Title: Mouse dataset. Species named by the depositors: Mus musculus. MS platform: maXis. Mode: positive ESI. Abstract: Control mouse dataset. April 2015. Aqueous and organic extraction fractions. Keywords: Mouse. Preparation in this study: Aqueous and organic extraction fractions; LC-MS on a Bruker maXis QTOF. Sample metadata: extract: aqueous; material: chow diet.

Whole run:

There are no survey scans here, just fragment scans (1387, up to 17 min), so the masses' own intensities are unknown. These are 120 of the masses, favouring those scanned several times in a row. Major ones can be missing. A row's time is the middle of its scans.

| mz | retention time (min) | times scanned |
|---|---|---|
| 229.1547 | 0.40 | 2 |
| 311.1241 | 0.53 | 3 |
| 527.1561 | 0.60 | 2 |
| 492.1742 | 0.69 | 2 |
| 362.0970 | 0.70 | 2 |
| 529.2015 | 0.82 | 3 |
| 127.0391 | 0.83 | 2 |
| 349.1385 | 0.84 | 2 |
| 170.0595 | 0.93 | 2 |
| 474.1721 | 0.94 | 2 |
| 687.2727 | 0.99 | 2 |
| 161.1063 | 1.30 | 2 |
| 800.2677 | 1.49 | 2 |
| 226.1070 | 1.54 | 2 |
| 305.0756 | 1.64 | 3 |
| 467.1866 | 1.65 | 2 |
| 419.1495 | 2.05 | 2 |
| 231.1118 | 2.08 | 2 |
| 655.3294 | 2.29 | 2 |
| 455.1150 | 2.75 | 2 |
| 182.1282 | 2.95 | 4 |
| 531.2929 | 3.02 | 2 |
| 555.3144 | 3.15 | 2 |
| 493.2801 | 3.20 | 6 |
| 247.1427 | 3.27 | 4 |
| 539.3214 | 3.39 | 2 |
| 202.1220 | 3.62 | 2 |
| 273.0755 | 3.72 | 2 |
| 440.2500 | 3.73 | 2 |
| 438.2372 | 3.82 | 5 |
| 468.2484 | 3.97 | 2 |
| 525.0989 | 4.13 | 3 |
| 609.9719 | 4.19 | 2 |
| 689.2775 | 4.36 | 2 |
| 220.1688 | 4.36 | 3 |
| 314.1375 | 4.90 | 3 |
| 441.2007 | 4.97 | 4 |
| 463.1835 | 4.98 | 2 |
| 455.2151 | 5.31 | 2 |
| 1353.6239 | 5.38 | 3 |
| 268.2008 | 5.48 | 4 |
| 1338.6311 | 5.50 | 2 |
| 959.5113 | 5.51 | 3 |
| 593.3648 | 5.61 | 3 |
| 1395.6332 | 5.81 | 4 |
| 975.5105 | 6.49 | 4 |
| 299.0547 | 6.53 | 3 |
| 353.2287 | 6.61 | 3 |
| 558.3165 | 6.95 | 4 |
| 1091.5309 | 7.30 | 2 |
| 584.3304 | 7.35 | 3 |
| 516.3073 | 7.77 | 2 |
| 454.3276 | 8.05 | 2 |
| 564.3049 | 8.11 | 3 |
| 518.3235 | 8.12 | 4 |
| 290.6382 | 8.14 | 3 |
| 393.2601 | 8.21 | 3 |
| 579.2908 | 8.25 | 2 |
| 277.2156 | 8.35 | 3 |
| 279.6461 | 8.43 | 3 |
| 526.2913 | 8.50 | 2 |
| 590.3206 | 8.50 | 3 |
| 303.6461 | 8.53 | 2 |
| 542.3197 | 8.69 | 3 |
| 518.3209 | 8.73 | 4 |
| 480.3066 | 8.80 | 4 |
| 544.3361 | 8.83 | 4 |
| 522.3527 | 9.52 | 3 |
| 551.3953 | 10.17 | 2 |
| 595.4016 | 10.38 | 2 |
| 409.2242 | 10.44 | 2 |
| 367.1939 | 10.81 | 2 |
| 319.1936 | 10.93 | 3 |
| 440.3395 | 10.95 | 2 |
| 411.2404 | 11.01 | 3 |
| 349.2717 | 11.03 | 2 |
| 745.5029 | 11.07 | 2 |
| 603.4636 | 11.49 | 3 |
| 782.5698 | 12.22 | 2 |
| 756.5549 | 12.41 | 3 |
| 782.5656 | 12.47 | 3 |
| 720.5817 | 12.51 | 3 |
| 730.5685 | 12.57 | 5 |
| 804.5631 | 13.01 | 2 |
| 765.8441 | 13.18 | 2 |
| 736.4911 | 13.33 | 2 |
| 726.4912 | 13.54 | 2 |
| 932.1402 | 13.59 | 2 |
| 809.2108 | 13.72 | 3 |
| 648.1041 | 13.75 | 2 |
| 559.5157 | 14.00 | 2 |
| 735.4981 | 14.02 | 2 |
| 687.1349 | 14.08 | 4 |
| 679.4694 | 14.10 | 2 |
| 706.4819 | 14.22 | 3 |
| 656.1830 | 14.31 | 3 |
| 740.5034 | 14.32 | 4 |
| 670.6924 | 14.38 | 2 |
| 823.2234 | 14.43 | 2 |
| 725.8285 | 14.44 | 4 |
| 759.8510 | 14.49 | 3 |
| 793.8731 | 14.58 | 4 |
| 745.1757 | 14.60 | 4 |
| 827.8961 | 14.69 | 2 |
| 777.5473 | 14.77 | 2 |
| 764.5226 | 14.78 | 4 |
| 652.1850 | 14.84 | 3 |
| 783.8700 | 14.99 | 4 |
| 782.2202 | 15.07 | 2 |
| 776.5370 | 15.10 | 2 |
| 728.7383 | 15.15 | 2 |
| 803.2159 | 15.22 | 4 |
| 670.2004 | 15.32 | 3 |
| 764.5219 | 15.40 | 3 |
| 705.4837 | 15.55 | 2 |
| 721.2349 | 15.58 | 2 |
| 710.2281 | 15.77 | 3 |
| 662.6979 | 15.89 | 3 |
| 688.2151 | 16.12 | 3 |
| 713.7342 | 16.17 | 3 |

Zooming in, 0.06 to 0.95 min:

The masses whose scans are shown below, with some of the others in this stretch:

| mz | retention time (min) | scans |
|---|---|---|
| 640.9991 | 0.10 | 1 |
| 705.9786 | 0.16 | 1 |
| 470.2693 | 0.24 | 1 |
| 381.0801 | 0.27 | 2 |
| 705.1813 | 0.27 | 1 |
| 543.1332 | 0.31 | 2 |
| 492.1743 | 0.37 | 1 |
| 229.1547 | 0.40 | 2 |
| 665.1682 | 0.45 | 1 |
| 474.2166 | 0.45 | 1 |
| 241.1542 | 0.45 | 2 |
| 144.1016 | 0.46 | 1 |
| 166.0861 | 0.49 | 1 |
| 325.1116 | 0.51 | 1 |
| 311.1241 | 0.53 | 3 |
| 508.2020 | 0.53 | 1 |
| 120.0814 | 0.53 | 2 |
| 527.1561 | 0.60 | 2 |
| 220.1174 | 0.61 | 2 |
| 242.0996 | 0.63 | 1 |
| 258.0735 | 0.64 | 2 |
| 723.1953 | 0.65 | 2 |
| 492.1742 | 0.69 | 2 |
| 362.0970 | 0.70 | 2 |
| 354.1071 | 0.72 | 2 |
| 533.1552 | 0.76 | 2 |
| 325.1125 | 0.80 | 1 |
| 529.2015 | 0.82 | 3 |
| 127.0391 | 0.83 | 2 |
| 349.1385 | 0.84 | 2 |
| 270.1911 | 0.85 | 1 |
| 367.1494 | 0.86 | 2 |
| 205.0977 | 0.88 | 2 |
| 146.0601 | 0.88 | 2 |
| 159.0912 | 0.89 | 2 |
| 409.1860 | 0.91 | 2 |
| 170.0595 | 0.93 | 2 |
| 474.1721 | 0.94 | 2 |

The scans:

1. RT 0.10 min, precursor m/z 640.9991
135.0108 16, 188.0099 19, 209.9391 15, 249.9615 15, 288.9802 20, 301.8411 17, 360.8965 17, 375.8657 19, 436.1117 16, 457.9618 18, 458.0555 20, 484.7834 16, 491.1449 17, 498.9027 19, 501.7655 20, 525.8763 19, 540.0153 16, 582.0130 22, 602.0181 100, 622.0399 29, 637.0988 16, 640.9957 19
Reads as inorganic or metal-containing ion.

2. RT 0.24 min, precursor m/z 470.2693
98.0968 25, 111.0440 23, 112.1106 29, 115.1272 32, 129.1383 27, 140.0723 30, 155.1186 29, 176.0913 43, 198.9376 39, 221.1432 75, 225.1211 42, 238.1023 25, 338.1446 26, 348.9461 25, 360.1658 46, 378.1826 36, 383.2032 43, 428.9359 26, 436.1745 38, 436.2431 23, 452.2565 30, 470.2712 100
Low-mass fragments fit 129.1383 C7H17N2+, 111.0440 C6H7O2+, 98.0968 C6H12N+.

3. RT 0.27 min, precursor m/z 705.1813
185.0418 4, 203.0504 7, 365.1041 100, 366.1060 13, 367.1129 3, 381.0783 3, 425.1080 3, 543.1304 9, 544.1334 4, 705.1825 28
Ranked ion formulas (unconfirmed): C28H37N2O17S+, score 0.12.

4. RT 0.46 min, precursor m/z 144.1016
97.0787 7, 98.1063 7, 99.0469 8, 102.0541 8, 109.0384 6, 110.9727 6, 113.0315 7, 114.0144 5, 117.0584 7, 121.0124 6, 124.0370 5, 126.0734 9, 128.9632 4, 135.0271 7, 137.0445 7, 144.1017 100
Composition C7H14NO2+; not identified further.

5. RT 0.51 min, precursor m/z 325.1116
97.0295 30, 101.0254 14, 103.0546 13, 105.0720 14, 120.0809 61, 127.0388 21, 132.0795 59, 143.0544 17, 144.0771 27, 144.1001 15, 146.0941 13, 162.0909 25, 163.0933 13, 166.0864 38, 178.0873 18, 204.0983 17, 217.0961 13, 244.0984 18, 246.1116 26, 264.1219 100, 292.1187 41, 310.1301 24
Low-mass fragments fit 120.0809 C8H10N+, 103.0546 C8H7+. Commonly read as 120.0809 (phenylalanine immonium), though other structures fit.

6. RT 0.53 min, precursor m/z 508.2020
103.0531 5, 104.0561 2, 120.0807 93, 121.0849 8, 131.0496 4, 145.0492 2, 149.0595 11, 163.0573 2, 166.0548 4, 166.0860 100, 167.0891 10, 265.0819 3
Low-mass fragments fit 120.0807 C8H10N+, 103.0531 C8H7+. Commonly read as 120.0807 (phenylalanine immonium), though other structures fit.

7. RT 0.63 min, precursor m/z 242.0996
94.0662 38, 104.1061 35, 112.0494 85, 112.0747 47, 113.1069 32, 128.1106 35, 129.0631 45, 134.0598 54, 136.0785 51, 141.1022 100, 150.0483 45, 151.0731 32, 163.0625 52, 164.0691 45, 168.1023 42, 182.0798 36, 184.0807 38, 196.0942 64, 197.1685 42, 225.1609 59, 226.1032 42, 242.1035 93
Best ion formula, uncertain: C9H17NNaO5+. This ion alone may not settle the call.

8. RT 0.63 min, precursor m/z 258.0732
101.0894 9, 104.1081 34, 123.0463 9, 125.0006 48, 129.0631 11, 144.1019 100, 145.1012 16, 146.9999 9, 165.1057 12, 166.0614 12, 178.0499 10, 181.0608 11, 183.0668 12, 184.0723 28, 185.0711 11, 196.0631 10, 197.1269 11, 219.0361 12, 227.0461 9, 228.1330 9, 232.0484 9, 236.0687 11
Best ion formula, uncertain: C9H17KNO5+. This ion alone may not settle the call.

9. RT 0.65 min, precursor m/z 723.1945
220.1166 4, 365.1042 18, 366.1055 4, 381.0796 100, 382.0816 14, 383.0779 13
No annotation.

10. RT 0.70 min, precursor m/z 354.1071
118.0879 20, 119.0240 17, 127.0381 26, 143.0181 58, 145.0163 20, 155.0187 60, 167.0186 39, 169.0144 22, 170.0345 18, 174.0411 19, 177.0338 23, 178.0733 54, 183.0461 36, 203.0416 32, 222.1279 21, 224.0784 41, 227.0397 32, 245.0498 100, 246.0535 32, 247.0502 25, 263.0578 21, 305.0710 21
Ranked ion formulas (unconfirmed): C16H18F2N3O2S+, score 0.86. Top candidate: [M+H]+ of C16H17F2N3O2S. Assuming C16H18F2N3O2S+: assigned ions: 222.1279 C13H17FNO+, 203.0416 C11H5F2N2+, 183.0461 C9H11O2S+, 127.0381 C4H9F2S+.

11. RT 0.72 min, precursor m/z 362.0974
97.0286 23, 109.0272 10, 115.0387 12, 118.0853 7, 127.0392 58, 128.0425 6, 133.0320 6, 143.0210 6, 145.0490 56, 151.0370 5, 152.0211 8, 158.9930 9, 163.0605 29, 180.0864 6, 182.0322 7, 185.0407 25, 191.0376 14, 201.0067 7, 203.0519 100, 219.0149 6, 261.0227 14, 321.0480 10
Low-mass fragments fit 127.0392 C6H7O3+, 118.0853 C5H12NO2+, 115.0387 C5H7O3+, 97.0286 C5H5O2+.

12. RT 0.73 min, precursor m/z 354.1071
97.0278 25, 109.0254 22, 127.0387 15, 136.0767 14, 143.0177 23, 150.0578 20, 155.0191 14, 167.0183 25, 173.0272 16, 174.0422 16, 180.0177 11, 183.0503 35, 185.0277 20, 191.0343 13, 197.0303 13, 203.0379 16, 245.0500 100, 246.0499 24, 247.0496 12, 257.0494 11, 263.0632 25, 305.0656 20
Ranked ion formulas (unconfirmed): C16H18F2N3O2S+, score 0.86. Top candidate: [M+H]+ of C16H17F2N3O2S. Assuming C16H18F2N3O2S+: fragments: 191.0343 C8H9F2OS+, 150.0578 C5H12NO2S+, 136.0767 C5H11FNO2+, 127.0387 C4H9F2S+, 97.0278 C5H5O2+.

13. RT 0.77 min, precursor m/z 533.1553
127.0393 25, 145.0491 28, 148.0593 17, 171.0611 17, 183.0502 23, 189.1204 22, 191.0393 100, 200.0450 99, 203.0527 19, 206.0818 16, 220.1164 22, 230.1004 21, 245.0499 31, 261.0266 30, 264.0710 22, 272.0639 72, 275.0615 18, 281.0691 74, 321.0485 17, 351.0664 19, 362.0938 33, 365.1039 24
Low-mass fragments fit 127.0393 C6H7O3+.

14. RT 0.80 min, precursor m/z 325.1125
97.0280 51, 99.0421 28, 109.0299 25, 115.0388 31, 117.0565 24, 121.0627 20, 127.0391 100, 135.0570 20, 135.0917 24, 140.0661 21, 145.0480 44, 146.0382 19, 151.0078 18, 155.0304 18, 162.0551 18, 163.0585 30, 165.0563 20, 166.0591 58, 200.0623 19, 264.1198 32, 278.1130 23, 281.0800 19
Low-mass fragments fit 127.0391 C6H7O3+, 115.0388 C5H7O3+.

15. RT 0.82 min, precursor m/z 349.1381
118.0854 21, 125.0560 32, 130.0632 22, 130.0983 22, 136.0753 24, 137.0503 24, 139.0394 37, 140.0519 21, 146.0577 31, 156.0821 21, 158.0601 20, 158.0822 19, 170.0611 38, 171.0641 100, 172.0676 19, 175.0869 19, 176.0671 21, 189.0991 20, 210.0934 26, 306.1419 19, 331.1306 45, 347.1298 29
Low-mass fragments fit 139.0394 C7H7O3+, 118.0854 C5H12NO2+.

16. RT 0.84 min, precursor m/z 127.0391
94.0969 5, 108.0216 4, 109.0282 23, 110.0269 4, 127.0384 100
Composition C6H7O3+; not identified further.
Assigned peaks:
  109.0282 C6H5O2+ (loss of H2O)
  127.0384 precursor

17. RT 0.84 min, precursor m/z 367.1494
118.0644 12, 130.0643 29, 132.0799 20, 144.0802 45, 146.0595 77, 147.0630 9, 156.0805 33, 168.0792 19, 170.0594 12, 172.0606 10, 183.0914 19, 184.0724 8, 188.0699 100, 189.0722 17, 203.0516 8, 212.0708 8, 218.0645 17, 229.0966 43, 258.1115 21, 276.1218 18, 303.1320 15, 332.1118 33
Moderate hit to 1-beta-D-Glucopyranosyl-L-tryptophan, O1C(CO)C(O)C(O)C(O)C1n1cc(CC(N)C(=O)O)c2ccccc21; C17H22N2O7 as [M+H]+. The formula is firmer than the structure. (Nucleosides, nucleotides, and analogues > Nucleoside and nucleotide analogues).
Assigned peaks:
  118.0644 C8H8N+
  130.0643 C9H8N+
  132.0799 C9H10N+
  144.0802 C10H10N+
  146.0595 C9H8NO+
  156.0805 C11H10N+
  170.0594 C11H8NO+ (loss of C6H15NO6)
  172.0606 C7H10NO4+ (loss of C10H13NO3)
  183.0914 C12H11N2+ (loss of C5H12O7)
  188.0699 C11H10NO2+ (loss of C6H13NO5)
  218.0645 C8H12NO6+ (loss of C9H11NO)
  229.0966 C13H13N2O2+ (loss of C4H10O5)
  258.1115 C15H16NO3+ (loss of C2H7NO4)
  276.1218 C15H18NO4+ (loss of C2H5NO3)
  303.1320 C16H19N2O4+ (loss of CH2O2 + H2O)
  332.1118 C17H18NO6+ (loss of H2O + NH3)

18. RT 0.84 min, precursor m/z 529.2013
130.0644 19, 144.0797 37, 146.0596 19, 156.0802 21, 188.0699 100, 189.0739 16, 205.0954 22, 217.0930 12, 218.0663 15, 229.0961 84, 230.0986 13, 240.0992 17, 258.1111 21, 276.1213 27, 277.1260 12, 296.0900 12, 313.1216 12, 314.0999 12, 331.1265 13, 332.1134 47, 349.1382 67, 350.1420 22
C23H33N2O12+; most likely C23H32N2O12 as [M+H]+. No structure assigned.
Assigned peaks:
  130.0644 C9H8N+
  144.0797 C10H10N+
  146.0596 C9H8NO+
  156.0802 C11H10N+
  188.0699 C11H10NO2+
  205.0954 C11H13N2O2+
  218.0663 C8H12NO6+
  229.0961 C13H13N2O2+
  240.0992 C12H16O5+•
  258.1111 C15H16NO3+
  276.1213 C15H18NO4+
  296.0900 C14H16O7+•
  313.1216 C10H21N2O9+
  314.0999 C14H18O8+•
  331.1265 C17H19N2O5+ (loss of C6H14O7)
  332.1134 C17H18NO6+ (loss of C6H15NO6)
  349.1382 C17H21N2O6+ (loss of C6H12O6)

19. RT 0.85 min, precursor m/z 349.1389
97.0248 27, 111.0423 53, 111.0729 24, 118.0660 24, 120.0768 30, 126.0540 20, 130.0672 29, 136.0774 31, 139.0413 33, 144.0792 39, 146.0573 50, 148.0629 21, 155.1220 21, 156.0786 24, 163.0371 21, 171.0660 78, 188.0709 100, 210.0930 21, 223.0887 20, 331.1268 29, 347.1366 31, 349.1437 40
Composition C17H21N2O6+; not identified further. This ion alone may not settle the call.

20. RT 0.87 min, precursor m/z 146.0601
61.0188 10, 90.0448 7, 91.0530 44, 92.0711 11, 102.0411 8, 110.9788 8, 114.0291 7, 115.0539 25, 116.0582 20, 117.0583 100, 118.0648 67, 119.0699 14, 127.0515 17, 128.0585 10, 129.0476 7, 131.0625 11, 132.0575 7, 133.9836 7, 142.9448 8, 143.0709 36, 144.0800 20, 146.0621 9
Composition C9H8NO+; not identified further. This scan alone may not settle the call.

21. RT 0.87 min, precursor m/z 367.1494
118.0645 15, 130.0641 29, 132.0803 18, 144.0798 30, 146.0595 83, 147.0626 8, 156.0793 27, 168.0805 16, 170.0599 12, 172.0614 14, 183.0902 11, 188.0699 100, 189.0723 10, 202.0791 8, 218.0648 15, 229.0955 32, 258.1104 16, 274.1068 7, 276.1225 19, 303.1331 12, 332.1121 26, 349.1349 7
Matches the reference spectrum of 1-beta-D-Glucopyranosyl-L-tryptophan. Formula C17H22N2O7, ion [M+H]+, structure NC(Cc1cn(C2OC(CO)C(O)C(O)C2O)c2ccccc12)C(=O)O. Regioisomers cannot be ruled out by MS2. Belongs to Nucleosides, nucleotides, and analogues > Nucleoside and nucleotide analogues.
Assigned peaks:
  118.0645 C8H8N+
  130.0641 C9H8N+ indolylmethyl (quinolinium)
  132.0803 C9H10N+
  144.0798 C10H10N+
  146.0595 C9H8NO+
  168.0805 C12H10N+ (loss of C5H13NO7)
  170.0599 C11H8NO+ (loss of C6H15NO6)
  183.0902 C12H11N2+ (loss of C5H12O7)
  188.0699 C11H10NO2+ (loss of C6H13NO5)
  218.0648 C8H12NO6+ (loss of C9H11NO)
  229.0955 C13H13N2O2+ (loss of C4H10O5)
  258.1104 C15H16NO3+ (loss of C2H7NO4)
  276.1225 C15H18NO4+ (loss of C2H5NO3)
  303.1331 C16H19N2O4+ (loss of CH2O2 + H2O)
  332.1121 C17H18NO6+ (loss of H2O + NH3)

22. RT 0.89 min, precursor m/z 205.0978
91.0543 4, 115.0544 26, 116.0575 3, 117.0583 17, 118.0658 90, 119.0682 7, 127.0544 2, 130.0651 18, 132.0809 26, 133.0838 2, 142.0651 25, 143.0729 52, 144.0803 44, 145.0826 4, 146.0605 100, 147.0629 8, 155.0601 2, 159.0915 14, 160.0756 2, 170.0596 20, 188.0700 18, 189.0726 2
Putatively Tryptophan (C11H12N2O2, [M+H]+): NC(Cc1c[nH]c2ccccc12)C(=O)O. Compound class: Organoheterocyclic compounds > Indoles and derivatives.
Assigned peaks:
  91.0543 C7H7+ (loss of C4H6N2O2)
  115.0544 C9H7+ (loss of C2H6N2O2)
  118.0658 C8H8N+ (*c1c[nH]c2ccccc12)
  127.0544 C10H7+ (loss of CH6N2O2)
  130.0651 C9H8N+ indolylmethyl (quinolinium)
  132.0809 C9H10N+ (*Cc1c[nH]c2ccccc12)
  142.0651 C10H8N+ (loss of CH5NO2)
  143.0729 C10H9N+•
  144.0803 C10H10N+ (loss of CH3NO2)
  146.0605 C9H8NO+ (loss of C2H5NO)
  159.0915 C10H11N2+ tryptophan immonium
  170.0596 C11H8NO+ (loss of H2O + NH3)
  188.0700 C11H10NO2+ (loss of NH3)

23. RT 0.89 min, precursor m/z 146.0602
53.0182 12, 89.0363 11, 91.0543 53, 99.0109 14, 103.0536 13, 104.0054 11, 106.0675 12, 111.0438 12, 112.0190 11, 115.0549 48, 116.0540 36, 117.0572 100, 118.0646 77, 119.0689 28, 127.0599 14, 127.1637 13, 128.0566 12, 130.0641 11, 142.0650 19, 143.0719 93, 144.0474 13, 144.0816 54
Composition C9H8NO+; not identified further. May be an in-source fragment.

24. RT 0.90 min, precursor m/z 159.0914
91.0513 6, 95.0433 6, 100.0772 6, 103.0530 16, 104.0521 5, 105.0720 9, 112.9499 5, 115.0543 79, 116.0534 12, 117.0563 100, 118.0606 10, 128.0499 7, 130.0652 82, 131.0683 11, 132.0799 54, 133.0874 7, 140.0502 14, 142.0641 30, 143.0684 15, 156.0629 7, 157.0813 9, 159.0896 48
C10H11N2+; most likely C10H10N2 as [M+H]+. No structure assigned. Class: Indoles and derivatives.
Chance of each structure for C10H10N2 [M+H]+:
  1,2,3,4-tetrahydropyrrolo[2,3-b]indole, c1ccc2c3c([nH]c2c1)NCC3, p=0.39
  3-(aziridin-2-yl)-1H-indole, c1ccc2c(C3CN3)c[nH]c2c1, p=0.10
  2-(1H-indol-3-yl)ethanimine, N=CCc1c[nH]c2ccccc12, p=0.06
  none of these, p=0.45
Assigned peaks:
  103.0530 C8H7+ (loss of C2H4N2)
  115.0543 C9H7+ (loss of CH4N2)
  117.0563 C8H7N+•
  128.0499 C9H6N+ (loss of CH5N)
  130.0652 C9H8N+ (loss of CH3N)
  132.0799 C9H10N+ (loss of HCN)
  142.0641 C10H8N+ (loss of NH3)
  159.0896 precursor

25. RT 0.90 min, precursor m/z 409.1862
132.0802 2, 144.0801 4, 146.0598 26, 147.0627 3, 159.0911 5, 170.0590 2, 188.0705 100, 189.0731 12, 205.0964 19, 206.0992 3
Elutes with scan 22, and together they fit one molecule, C11H12N2O2, as [M+H]+ there and [2M+H]+ here. That would make the ion C22H25N4O4+.
Assigned peaks:
  144.0801 C10H10N+
  146.0598 C9H8NO+
  159.0911 C10H11N2+
  188.0705 C11H10NO2+
  205.0964 C11H13N2O2+

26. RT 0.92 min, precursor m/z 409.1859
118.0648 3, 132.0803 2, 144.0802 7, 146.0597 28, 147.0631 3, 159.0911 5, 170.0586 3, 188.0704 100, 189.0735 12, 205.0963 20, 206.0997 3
Appears at about the same time as scan 22, and together they fit one molecule, C11H12N2O2, as [M+H]+ there and [2M+H]+ here. So this ion is probably C22H25N4O4+.
Assigned peaks:
  144.0802 C10H10N+
  146.0597 C9H8NO+
  159.0911 C10H11N2+
  188.0704 C11H10NO2+
  205.0963 C11H13N2O2+

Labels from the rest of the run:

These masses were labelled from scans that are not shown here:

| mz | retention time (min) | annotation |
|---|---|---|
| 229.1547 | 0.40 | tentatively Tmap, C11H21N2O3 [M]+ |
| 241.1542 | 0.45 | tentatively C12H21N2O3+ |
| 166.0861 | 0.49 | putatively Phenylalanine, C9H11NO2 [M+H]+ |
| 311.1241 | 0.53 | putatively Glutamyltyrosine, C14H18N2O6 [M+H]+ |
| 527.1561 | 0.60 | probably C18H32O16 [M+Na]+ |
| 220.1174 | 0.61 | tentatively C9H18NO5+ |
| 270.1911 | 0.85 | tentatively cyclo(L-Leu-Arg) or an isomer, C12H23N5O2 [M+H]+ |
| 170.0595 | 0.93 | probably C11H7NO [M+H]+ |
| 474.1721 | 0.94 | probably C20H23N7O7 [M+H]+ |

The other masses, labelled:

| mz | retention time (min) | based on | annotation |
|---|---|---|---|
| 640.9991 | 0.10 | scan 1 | probably an inorganic or metal-containing ion |
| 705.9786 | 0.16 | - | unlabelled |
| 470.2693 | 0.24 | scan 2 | unlabelled |
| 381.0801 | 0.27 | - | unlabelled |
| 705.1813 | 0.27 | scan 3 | unlabelled |
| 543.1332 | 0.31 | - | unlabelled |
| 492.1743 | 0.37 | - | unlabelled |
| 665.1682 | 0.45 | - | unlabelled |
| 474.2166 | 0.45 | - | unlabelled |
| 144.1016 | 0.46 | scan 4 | probably C7H14NO2+ |
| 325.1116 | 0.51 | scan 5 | unlabelled |
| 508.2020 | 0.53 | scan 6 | unlabelled |
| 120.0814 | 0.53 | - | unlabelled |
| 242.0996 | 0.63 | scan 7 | tentatively C9H17NNaO5+ |
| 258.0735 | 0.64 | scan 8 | tentatively C9H17KNO5+ |
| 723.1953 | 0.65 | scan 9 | unlabelled |
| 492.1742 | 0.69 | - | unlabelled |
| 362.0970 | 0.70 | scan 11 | unlabelled |
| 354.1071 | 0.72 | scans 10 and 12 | unlabelled |
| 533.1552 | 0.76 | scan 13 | unlabelled |
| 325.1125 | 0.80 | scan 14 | unlabelled |
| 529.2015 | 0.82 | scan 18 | probably C23H32N2O12 [M+H]+ |
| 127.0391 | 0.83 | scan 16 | C6H7O3+ |
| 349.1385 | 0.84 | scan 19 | probably C17H21N2O6+ |
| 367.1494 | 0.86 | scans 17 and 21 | putatively 1-beta-D-Glucopyranosyl-L-tryptophan, C17H22N2O7 [M+H]+ |
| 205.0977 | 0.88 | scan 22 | putatively Tryptophan, C11H12N2O2 [M+H]+ |
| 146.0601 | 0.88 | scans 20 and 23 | probably C9H8NO+ |
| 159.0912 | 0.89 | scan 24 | probably C10H10N2 [M+H]+ |
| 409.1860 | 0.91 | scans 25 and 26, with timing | probably [2M+H]+ of the molecule that gives 205.0977 (putatively Tryptophan) |

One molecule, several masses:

- At 0.88 min, 2 masses probably come from one molecule, putatively Tryptophan (C11H12N2O2): 205.0977 [M+H]+ and 409.1860 [2M+H]+.